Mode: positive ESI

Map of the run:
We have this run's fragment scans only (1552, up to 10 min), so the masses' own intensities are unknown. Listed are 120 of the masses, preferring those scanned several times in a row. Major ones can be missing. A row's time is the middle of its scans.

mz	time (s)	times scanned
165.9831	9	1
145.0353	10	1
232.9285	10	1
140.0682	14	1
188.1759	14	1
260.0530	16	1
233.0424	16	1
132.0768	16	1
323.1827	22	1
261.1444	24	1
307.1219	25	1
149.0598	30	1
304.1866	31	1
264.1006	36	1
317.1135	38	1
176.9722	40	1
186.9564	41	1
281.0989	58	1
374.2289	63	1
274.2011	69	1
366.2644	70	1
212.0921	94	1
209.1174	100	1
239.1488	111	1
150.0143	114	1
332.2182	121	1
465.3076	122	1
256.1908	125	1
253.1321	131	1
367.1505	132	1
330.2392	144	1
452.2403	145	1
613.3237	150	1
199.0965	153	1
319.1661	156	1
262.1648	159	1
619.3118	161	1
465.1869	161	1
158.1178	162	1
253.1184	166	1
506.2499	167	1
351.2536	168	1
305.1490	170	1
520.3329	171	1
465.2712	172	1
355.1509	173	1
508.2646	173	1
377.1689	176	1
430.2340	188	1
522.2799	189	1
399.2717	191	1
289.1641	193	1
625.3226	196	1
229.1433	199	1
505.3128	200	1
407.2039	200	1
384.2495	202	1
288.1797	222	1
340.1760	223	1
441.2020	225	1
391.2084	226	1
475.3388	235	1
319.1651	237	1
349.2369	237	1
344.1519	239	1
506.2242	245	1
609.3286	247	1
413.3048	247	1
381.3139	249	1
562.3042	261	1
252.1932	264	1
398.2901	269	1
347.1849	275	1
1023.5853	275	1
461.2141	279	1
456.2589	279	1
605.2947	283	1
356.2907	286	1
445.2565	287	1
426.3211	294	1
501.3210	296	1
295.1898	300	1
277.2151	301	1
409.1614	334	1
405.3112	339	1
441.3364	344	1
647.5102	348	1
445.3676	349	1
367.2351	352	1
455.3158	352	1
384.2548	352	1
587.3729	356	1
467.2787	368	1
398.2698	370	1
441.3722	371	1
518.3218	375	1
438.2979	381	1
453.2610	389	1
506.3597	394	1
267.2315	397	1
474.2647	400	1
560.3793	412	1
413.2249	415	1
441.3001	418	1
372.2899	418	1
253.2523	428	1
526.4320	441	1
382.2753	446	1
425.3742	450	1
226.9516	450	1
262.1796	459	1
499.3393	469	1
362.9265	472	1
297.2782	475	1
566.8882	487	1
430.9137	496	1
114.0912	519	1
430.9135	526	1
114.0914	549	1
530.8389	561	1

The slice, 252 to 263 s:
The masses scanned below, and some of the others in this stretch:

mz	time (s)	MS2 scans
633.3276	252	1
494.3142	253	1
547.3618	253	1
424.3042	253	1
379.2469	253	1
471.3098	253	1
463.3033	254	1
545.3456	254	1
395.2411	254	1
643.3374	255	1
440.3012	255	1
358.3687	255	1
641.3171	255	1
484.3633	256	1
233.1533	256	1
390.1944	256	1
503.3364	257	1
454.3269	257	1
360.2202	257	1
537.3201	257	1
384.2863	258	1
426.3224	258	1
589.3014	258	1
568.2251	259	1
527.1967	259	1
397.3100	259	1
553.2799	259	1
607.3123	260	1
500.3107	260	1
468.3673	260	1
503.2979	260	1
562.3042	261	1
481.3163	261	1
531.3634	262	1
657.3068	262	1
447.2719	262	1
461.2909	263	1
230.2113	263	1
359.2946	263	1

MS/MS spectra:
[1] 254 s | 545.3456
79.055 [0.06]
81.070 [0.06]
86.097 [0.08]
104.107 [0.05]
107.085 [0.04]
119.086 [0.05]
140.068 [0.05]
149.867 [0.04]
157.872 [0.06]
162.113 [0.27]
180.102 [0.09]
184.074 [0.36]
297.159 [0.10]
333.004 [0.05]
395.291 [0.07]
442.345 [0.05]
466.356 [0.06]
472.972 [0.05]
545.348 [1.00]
By mass alone: 162.113 C7H16NO3+, 119.086 C9H11+, 107.085 C8H11+, 104.107 C5H14NO+, 86.097 C5H12N+, 81.070 C6H9+, 79.055 C6H7+. Often a marker: 104.107 (choline); isomers are possible.

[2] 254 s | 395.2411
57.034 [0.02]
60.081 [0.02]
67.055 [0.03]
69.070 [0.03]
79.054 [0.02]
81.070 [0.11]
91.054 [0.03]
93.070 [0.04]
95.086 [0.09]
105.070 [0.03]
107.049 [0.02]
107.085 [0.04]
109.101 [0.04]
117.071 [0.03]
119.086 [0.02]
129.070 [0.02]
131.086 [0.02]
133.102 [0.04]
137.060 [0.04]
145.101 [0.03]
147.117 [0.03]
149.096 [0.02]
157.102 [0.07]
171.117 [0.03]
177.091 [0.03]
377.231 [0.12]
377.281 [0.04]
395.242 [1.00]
Tentative composition C20H36NaO6+. Confidence 0.55.
Peaks:
  57.034 C3H5O+
  67.055 C5H7+
  69.070 C5H9+
  79.054 C6H7+
  81.070 C6H9+
  91.054 C7H7+
  93.070 C7H9+
  95.086 C7H11+
  105.070 C8H9+
  107.049 C7H7O+
  107.085 C8H11+
  109.101 C8H13+
  117.071 C9H9+
  119.086 C9H11+
  129.070 C10H9+
  131.086 C10H11+
  133.102 C10H13+
  137.060 C8H9O2+
  145.101 C11H13+
  147.117 C11H15+
  149.096 C10H13O+
  157.102 C12H13+
  171.117 C13H15+
  177.091 C11H13O2+
  377.231 C20H34NaO5+ loss of H2O
  395.242 C20H36NaO6+ (precursor)

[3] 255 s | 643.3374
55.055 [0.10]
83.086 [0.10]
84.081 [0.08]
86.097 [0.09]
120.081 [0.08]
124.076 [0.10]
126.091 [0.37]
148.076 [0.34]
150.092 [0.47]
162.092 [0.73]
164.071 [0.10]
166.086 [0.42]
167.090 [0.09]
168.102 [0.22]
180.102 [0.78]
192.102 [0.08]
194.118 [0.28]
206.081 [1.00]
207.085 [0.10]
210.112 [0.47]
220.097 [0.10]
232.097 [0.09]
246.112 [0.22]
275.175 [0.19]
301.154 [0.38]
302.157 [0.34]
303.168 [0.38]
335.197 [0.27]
By mass alone: 150.092 C9H12NO+, 120.081 C8H10N+, 86.097 C5H12N+, 84.081 C5H10N+, 83.086 C6H11+, 55.055 C4H7+.

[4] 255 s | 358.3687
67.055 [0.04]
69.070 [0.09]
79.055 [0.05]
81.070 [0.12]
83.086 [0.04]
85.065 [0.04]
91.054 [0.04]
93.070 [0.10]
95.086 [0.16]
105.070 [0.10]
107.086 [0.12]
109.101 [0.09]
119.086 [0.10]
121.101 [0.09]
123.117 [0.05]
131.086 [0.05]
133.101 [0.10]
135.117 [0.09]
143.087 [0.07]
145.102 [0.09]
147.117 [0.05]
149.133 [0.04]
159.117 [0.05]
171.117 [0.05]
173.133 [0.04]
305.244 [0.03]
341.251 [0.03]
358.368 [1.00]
Candidate ion formulas, none certain: C22H48NO2+ 0.65. The first would be C22H47NO2 as [M+H]+. If C22H48NO2+: fragment formulas: 149.133 C11H17+, 135.117 C10H15+, 123.117 C9H15+, 121.101 C9H13+, 109.101 C8H13+, 107.086 C8H11+, 95.086 C7H11+, 93.070 C7H9+, 85.065 C5H9O+, 83.086 C6H11+, 81.070 C6H9+, 79.055 C6H7+, 69.070 C5H9+, 67.055 C5H7+.

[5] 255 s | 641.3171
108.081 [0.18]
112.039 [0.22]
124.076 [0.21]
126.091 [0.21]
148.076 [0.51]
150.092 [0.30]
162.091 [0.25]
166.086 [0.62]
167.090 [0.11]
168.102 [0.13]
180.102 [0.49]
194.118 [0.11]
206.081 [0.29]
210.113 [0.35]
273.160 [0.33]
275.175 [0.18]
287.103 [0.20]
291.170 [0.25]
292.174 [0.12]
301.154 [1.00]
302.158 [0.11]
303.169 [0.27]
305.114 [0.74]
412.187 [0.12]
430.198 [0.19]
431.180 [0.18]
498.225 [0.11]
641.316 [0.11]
By mass alone: 150.092 C9H12NO+, 126.091 C7H12NO+, 124.076 C7H10NO+, 112.039 C5H6NO2+, 108.081 C7H10N+.

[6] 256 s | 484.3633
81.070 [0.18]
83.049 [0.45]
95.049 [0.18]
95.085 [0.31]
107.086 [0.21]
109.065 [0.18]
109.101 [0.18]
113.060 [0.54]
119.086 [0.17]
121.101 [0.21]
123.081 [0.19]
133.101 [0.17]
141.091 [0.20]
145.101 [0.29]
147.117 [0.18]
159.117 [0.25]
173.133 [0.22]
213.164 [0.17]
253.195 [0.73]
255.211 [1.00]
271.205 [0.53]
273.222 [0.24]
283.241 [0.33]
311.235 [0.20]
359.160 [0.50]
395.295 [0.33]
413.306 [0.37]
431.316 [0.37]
C27H50NO6+; most likely C27H46O6 as [M+NH4]+. No structure assigned. Confidence 0.94.
Peaks:
  81.070 C6H9+
  83.049 C5H7O+
  95.049 C6H7O+
  95.085 C7H11+
  107.086 C8H11+
  109.065 C7H9O+
  109.101 C8H13+
  113.060 C6H9O2+
  119.086 C9H11+
  121.101 C9H13+
  123.081 C8H11O+
  133.101 C10H13+
  141.091 C8H13O2+
  145.101 C11H13+
  147.117 C11H15+
  159.117 C12H15+
  173.133 C13H17+
  213.164 C16H21+
  253.195 C19H25+
  255.211 C19H27+
  395.295 C27H39O2+
  413.306 C27H41O3+
  431.316 C27H43O4+ loss of 2 H2O + NH3

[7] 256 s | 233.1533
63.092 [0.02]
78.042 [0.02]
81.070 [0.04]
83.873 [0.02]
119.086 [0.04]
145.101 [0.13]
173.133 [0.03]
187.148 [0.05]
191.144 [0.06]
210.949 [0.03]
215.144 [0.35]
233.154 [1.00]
The ion is C15H21O2+. Confidence 0.99.
Peaks:
  81.070 C6H9+ loss of C9H12O2
  119.086 C9H11+ loss of C6H10O2
  145.101 C11H13+ loss of C4H8O2
  173.133 C13H17+ loss of C2H4O2
  187.148 C14H19+ loss of CH2O2
  191.144 C13H19O+ loss of C2H2O
  215.144 C15H19O+ loss of H2O
  233.154 C15H21O2+ (precursor)

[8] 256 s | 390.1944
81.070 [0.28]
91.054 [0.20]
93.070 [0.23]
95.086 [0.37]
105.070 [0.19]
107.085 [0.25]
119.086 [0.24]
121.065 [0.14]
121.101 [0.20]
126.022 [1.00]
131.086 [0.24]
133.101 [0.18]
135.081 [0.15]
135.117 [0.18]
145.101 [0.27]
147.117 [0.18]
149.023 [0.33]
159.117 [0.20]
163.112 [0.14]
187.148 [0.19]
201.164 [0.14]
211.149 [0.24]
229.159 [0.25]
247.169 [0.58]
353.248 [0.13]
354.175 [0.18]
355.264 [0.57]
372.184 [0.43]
Tentative composition C18H32NO6S+. Confidence 0.64.
Peaks:
  81.070 C6H9+
  91.054 C7H7+
  93.070 C7H9+
  95.086 C7H11+
  105.070 C8H9+
  107.085 C8H11+
  119.086 C9H11+
  121.065 C8H9O+
  121.101 C9H13+
  126.022 C2H8NO3S+
  131.086 C10H11+
  133.101 C10H13+
  135.081 C9H11O+
  135.117 C10H15+
  145.101 C11H13+
  147.117 C11H15+
  149.023 C8H5O3+
  159.117 C12H15+
  163.112 C11H15O+
  187.148 C14H19+
  201.164 C15H21+
  211.149 C16H19+
  229.159 C16H21O+
  247.169 C16H23O2+
  354.175 C18H28NO4S+ loss of 2 H2O
  372.184 C18H30NO5S+ loss of H2O

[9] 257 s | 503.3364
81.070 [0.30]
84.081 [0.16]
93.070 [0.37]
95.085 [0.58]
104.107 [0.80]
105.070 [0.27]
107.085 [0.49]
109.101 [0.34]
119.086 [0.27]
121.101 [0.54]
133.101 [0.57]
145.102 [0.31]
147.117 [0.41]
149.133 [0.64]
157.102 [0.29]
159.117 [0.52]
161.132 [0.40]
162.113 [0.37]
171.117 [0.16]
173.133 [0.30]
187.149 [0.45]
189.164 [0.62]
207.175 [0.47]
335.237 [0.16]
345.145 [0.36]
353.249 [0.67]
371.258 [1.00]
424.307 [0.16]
By mass alone: 173.133 C13H17+, 171.117 C13H15+, 162.113 C7H16NO3+, 161.132 C12H17+, 159.117 C12H15+, 157.102 C12H13+, 149.133 C11H17+, 147.117 C11H15+, 145.102 C11H13+, 133.101 C10H13+, 121.101 C9H13+, 119.086 C9H11+, 109.101 C8H13+, 107.085 C8H11+, 105.070 C8H9+, 104.107 C5H14NO+, 95.085 C7H11+, 93.070 C7H9+, 84.081 C5H10N+, 81.070 C6H9+. Often a marker: 104.107 (choline), 84.081 (lysine or pipecolate immonium); isomers are possible.

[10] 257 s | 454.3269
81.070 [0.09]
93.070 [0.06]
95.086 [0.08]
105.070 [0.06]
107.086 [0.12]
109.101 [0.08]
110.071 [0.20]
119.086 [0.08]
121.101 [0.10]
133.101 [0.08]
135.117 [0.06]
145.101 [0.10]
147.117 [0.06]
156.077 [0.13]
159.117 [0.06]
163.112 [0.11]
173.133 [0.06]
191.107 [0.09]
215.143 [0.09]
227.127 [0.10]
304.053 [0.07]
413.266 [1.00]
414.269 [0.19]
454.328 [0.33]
By mass alone: 173.133 C13H17+, 163.112 C11H15O+, 159.117 C12H15+, 156.077 C6H10N3O2+, 147.117 C11H15+, 145.101 C11H13+, 135.117 C10H15+, 133.101 C10H13+, 121.101 C9H13+, 119.086 C9H11+, 110.071 C5H8N3+, 109.101 C8H13+, 107.086 C8H11+, 105.070 C8H9+, 95.086 C7H11+, 93.070 C7H9+, 81.070 C6H9+. Often a marker: 110.071 (histidine immonium); isomers are possible.

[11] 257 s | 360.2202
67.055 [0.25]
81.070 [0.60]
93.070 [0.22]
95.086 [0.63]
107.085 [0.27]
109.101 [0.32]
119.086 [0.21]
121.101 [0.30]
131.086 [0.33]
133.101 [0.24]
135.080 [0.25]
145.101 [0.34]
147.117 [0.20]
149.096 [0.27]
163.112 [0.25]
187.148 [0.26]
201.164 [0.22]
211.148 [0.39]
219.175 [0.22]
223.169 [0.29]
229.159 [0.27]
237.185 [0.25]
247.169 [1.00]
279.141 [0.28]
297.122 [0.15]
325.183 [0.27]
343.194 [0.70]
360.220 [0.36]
Tentative composition C18H34NO4S+. Confidence 0.76.
Peaks:
  67.055 C5H7+
  81.070 C6H9+
  93.070 C7H9+
  95.086 C7H11+
  107.085 C8H11+
  109.101 C8H13+
  119.086 C9H11+
  121.101 C9H13+
  131.086 C10H11+
  133.101 C10H13+
  135.080 C9H11O+
  145.101 C11H13+
  147.117 C11H15+
  149.096 C10H13O+
  163.112 C11H15O+
  187.148 C14H19+
  201.164 C15H21+
  211.148 C16H19+
  219.175 C15H23O+
  223.169 C14H23O2+ loss of C4H11NO2S
  229.159 C16H21O+
  237.185 C15H25O2+ loss of C3H9NO2S
  247.169 C16H23O2+
  279.141 C16H23O2S+
  325.183 C18H29O3S+ loss of H2O + NH3
  343.194 C18H31O4S+ loss of NH3
  360.220 C18H34NO4S+ (precursor)

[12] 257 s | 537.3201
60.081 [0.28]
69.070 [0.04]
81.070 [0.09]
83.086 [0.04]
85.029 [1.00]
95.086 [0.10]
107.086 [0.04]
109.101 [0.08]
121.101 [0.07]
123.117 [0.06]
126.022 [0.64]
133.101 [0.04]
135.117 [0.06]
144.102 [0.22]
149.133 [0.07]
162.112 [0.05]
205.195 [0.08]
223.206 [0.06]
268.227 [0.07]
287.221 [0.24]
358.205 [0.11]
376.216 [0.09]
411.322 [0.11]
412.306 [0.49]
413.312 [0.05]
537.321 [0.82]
C25H49N2O8S+; most likely C25H48N2O8S as [M+H]+. No structure assigned. Confidence 0.98.
Ranked candidates for C25H48N2O8S [M+H]+:
  C[N+](C)(C)CC(CC(=O)[O-])OC(=O)CCCCCCCCCCCCCCC(=O)NCCS(=O)(=O)O (in silico): 21%
  none of these: 79%
Peaks:
  60.081 C3H10N+
  69.070 C5H9+
  81.070 C6H9+
  83.086 C6H11+
  85.029 C4H5O2+
  95.086 C7H11+
  107.086 C8H11+
  109.101 C8H13+
  121.101 C9H13+
  123.117 C9H15+
  126.022 C2H8NO3S+
  133.101 C10H13+
  135.117 C10H15+
  144.102 C7H14NO2+
  149.133 C11H17+
  162.112 C7H16NO3+
  205.195 C15H25+
  223.206 C15H27O+
  268.227 C16H30NO2+
  287.221 C16H31O4+
  358.205 C18H32NO4S+ loss of C7H17NO4
  376.216 C18H34NO5S+ loss of C7H15NO3
  411.322 C23H43N2O4+ loss of C2H6O4S
  412.306 C23H42NO5+ loss of C2H7NO3S
  537.321 C25H49N2O8S+ (precursor)

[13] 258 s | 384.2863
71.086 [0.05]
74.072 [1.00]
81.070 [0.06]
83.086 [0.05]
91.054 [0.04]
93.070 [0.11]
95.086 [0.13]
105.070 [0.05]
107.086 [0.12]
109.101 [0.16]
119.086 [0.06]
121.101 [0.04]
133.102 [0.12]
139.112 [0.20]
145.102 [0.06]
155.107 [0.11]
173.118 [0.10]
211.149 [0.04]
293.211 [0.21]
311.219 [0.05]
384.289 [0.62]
Candidate ion formulas, none certain: C20H38N3O4+ 0.37. By mass alone: 173.118 C9H17O3+, 155.107 C9H15O2+, 145.102 C11H13+, 139.112 C9H15O+, 133.102 C10H13+, 119.086 C9H11+, 109.101 C8H13+, 107.086 C8H11+, 105.070 C8H9+, 95.086 C7H11+, 93.070 C7H9+, 81.070 C6H9+, 74.072 C2H8N3+.

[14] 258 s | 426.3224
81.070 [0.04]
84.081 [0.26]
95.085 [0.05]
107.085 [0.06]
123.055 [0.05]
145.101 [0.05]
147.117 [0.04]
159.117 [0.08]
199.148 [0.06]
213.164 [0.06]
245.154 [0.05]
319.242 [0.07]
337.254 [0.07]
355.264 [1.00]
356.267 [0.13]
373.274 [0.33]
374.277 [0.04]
The ion is C24H44NO5+. Confidence 1.00.
Peaks:
  81.070 C6H9+
  95.085 C7H11+
  107.085 C8H11+
  145.101 C11H13+
  147.117 C11H15+
  159.117 C12H15+
  199.148 C15H19+
  213.164 C16H21+
  337.254 C24H33O+
  355.264 C24H35O2+
  373.274 C24H37O3+ loss of 2 H2O + NH3

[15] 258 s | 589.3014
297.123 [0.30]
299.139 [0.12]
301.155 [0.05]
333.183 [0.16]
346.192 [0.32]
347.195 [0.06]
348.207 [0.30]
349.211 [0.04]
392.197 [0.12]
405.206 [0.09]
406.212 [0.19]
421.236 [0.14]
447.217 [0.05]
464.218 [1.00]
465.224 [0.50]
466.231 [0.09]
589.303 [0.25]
C33H41N4O6+; most likely C33H40N4O6 as [M+H]+. No structure assigned. Confidence 0.83.
Ranked candidates for C33H40N4O6 [M+H]+:
  CC=C1C(=CC2=NC(=Cc3[nH]c(CC4NC(=O)C(CC)=C4C)c(C)c3CCC(=O)O)C(CCC(=O)O)=C2C)NC(=O)C1C (in silico): 10%
  none of these: 90%
Peaks:
  297.123 C17H17N2O3+
  299.139 C17H19N2O3+
  301.155 C17H21N2O3+
  333.183 C21H23N3O+•
  346.192 C22H24N3O+
  348.207 C22H26N3O+
  392.197 C23H26N3O3+ loss of C10H15NO3
  405.206 C26H29O4+ loss of C7H12N4O2
  406.212 C24H28N3O3+ loss of C9H13NO3
  447.217 C28H31O5+ loss of C5H10N4O
  464.218 C26H30N3O5+ loss of C7H11NO
  465.224 C26H31N3O5+•
  589.303 C33H41N4O6+ (precursor)

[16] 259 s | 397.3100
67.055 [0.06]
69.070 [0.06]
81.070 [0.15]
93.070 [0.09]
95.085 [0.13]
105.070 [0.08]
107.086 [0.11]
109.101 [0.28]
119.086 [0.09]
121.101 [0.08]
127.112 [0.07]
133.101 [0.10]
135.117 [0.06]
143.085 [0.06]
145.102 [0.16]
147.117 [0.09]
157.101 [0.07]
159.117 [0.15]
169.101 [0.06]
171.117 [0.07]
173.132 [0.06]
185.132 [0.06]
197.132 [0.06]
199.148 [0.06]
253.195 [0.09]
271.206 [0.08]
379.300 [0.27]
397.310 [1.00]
The ion is C27H41O2+. Confidence 1.00.
Peaks:
  67.055 C5H7+
  69.070 C5H9+
  81.070 C6H9+
  93.070 C7H9+
  95.085 C7H11+
  105.070 C8H9+
  107.086 C8H11+
  109.101 C8H13+
  119.086 C9H11+
  121.101 C9H13+
  127.112 C8H15O+
  133.101 C10H13+
  135.117 C10H15+
  143.085 C11H11+
  145.102 C11H13+
  147.117 C11H15+
  157.101 C12H13+
  159.117 C12H15+
  169.101 C13H13+
  171.117 C13H15+
  173.132 C13H17+
  185.132 C14H17+
  197.132 C15H17+
  199.148 C15H19+ loss of C12H22O2
  253.195 C19H25+ loss of C8H16O2
  271.206 C19H27O+ loss of C8H14O
  379.300 C27H39O+ loss of H2O
  397.310 C27H41O2+ (precursor)

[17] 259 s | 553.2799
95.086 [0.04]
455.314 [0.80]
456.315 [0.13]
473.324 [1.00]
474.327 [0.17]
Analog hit: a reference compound | CC(CCC(CCO)OS(=O)(=O)O)C1CCC2C3C(O)CC4CC(O)CCC4(C)C3CC(O)C12C | [M+Na]+ | delta +12.0000 | +C. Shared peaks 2, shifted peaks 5. So [M+Na]+ of C27H46O8S. Treat the relationship as a lead only.
Peaks:
  455.314 C27H44NaO4+ loss of H2O4S
  473.324 C27H46NaO5+ loss of SO3

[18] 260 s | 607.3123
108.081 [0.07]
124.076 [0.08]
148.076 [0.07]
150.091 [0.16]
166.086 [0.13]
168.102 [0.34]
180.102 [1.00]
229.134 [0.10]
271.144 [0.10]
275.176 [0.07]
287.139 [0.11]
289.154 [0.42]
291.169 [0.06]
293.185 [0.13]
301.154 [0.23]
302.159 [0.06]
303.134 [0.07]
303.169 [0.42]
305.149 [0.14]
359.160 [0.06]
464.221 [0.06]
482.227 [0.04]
C33H43N4O7+; most likely C33H42N4O7 as [M+H]+. No structure assigned. Confidence 0.95. Class: Tetrapyrroles and derivatives.
Peaks:
  108.081 C7H10N+
  124.076 C7H10NO+
  148.076 C9H10NO+
  150.091 C9H12NO+
  166.086 C9H12NO2+
  168.102 C9H14NO2+
  180.102 C10H14NO2+
  229.134 C14H17N2O+
  271.144 C16H19N2O2+
  275.176 C16H23N2O2+
  287.139 C16H19N2O3+
  289.154 C16H21N2O3+
  293.185 C16H25N2O3+
  301.154 C17H21N2O3+
  303.134 C16H19N2O4+
  305.149 C16H21N2O4+
  359.160 C19H23N2O5+
  464.221 C31H30NO3+

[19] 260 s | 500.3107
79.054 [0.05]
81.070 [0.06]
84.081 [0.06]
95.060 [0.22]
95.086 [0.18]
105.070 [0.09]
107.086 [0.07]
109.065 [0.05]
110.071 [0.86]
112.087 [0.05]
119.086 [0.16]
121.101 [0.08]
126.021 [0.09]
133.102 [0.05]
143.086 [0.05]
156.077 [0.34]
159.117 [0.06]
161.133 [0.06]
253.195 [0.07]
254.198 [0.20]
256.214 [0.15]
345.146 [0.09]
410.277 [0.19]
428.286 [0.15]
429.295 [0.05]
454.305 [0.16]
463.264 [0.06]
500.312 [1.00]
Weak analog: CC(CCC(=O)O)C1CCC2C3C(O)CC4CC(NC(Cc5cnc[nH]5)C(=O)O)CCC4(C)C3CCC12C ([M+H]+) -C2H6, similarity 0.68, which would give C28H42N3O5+. Candidate ion formulas, none certain: C28H42N3O5+ 0.30. Losses from the precursor: CH2O2 to 454.305. By mass alone: 161.133 C12H17+, 159.117 C12H15+, 156.077 C6H10N3O2+, 143.086 C11H11+, 133.102 C10H13+, 121.101 C9H13+, 119.086 C9H11+, 112.087 C5H10N3+, 110.071 C5H8N3+, 109.065 C7H9O+, 107.086 C8H11+, 105.070 C8H9+, 95.086 C7H11+, 95.060 C5H7N2+, 84.081 C5H10N+, 81.070 C6H9+, 79.054 C6H7+. Often a marker: 110.071 (histidine immonium); isomers are possible.

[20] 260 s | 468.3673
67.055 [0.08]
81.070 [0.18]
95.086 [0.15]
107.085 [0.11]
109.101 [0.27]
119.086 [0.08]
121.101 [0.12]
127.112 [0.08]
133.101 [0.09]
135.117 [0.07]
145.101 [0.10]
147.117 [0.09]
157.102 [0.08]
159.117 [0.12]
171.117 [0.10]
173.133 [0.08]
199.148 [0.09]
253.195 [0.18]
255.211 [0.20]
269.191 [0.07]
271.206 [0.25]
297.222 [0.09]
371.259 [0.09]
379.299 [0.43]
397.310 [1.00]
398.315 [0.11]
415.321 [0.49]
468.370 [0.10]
C27H50NO5+; most likely C27H46O5 as [M+NH4]+. No structure assigned. Confidence 0.94.
Peaks:
  67.055 C5H7+
  81.070 C6H9+
  95.086 C7H11+
  107.085 C8H11+
  109.101 C8H13+
  119.086 C9H11+
  121.101 C9H13+
  127.112 C8H15O+
  133.101 C10H13+
  135.117 C10H15+
  145.101 C11H13+
  147.117 C11H15+
  157.102 C12H13+
  159.117 C12H15+
  171.117 C13H15+
  173.133 C13H17+
  199.148 C15H19+
  253.195 C19H25+
  255.211 C19H27+
  379.299 C27H39O+
  397.310 C27H41O2+
  415.321 C27H43O3+ loss of 2 H2O + NH3
  468.370 C27H50NO5+ (precursor)

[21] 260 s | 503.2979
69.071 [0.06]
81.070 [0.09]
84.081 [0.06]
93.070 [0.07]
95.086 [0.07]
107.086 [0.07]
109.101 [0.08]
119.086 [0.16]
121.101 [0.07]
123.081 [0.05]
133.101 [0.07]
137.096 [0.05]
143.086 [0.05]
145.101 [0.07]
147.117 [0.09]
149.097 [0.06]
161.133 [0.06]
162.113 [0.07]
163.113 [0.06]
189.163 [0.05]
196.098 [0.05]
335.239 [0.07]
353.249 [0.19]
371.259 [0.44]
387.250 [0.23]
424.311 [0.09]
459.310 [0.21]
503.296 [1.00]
By mass alone: 163.113 C11H15O+, 162.113 C7H16NO3+, 161.133 C12H17+, 149.097 C10H13O+, 147.117 C11H15+, 145.101 C11H13+, 143.086 C11H11+, 133.101 C10H13+, 123.081 C8H11O+, 121.101 C9H13+, 119.086 C9H11+, 109.101 C8H13+, 107.086 C8H11+, 95.086 C7H11+, 93.070 C7H9+, 84.081 C5H10N+, 81.070 C6H9+, 69.071 C5H9+.

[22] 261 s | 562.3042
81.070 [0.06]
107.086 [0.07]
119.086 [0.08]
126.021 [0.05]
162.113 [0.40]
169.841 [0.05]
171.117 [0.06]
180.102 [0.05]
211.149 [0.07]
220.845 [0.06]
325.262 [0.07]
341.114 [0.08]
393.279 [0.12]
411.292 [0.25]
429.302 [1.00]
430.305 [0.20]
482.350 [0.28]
Tentative composition C27H48NO9S+. This scan alone may not settle the call. Confidence 0.78.
Peaks:
  81.070 C6H9+
  107.086 C8H11+
  119.086 C9H11+
  162.113 C7H16NO3+
  171.117 C13H15+
  180.102 C10H14NO2+
  211.149 C16H19+
  411.292 C24H43O3S+ loss of C3H5NO6
  429.302 C24H45O4S+ loss of C3H3NO5
  482.350 C27H48NO6+ loss of SO3

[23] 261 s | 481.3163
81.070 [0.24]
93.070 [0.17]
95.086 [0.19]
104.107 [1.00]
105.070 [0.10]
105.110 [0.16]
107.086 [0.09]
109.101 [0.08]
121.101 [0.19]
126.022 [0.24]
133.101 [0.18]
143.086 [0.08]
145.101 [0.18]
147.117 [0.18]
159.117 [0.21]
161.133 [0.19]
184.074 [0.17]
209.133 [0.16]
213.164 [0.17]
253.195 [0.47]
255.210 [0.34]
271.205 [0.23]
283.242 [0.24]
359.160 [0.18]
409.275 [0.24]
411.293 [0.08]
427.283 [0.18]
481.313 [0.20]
Tentative composition C27H45O7+. Another ion of the same compound would help confirm this. Confidence 0.88.
Peaks:
  81.070 C6H9+
  93.070 C7H9+
  95.086 C7H11+
  105.070 C8H9+
  107.086 C8H11+
  109.101 C8H13+
  121.101 C9H13+
  133.101 C10H13+
  143.086 C11H11+
  145.101 C11H13+
  147.117 C11H15+
  159.117 C12H15+
  161.133 C12H17+
  209.133 C16H17+
  213.164 C16H21+
  253.195 C19H25+
  255.210 C19H27+
  271.205 C19H27O+
  283.242 C21H31+ loss of C6H14O7
  409.275 C27H37O3+
  427.283 C27H39O4+ loss of 3 H2O
  481.313 C27H45O7+ (precursor)

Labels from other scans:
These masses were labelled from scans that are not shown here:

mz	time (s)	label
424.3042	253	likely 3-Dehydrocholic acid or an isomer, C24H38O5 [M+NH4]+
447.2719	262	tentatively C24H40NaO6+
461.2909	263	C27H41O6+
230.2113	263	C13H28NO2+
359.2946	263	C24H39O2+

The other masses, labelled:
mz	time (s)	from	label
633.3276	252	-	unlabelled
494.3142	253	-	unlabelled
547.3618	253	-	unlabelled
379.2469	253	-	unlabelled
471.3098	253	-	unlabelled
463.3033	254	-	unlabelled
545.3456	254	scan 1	unlabelled
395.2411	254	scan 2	tentatively C20H36NaO6+
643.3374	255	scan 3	unlabelled
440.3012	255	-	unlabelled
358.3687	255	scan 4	unlabelled
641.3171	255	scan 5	unlabelled
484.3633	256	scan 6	probably C27H46O6 [M+NH4]+
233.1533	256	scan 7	C15H21O2+
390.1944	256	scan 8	tentatively C18H32NO6S+
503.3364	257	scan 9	unlabelled
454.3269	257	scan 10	unlabelled
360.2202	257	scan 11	tentatively C18H34NO4S+
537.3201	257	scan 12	probably C25H48N2O8S [M+H]+
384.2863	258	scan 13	unlabelled
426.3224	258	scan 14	C24H44NO5+
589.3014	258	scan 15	probably C33H40N4O6 [M+H]+
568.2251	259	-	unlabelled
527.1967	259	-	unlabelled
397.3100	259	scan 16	C27H41O2+
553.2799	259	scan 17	probably C27H46O8S [M+Na]+
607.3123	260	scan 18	probably C33H42N4O7 [M+H]+
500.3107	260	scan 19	unlabelled
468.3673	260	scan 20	probably C27H46O5 [M+NH4]+
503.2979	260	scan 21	unlabelled
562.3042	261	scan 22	tentatively C27H48NO9S+
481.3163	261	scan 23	tentatively C27H45O7+
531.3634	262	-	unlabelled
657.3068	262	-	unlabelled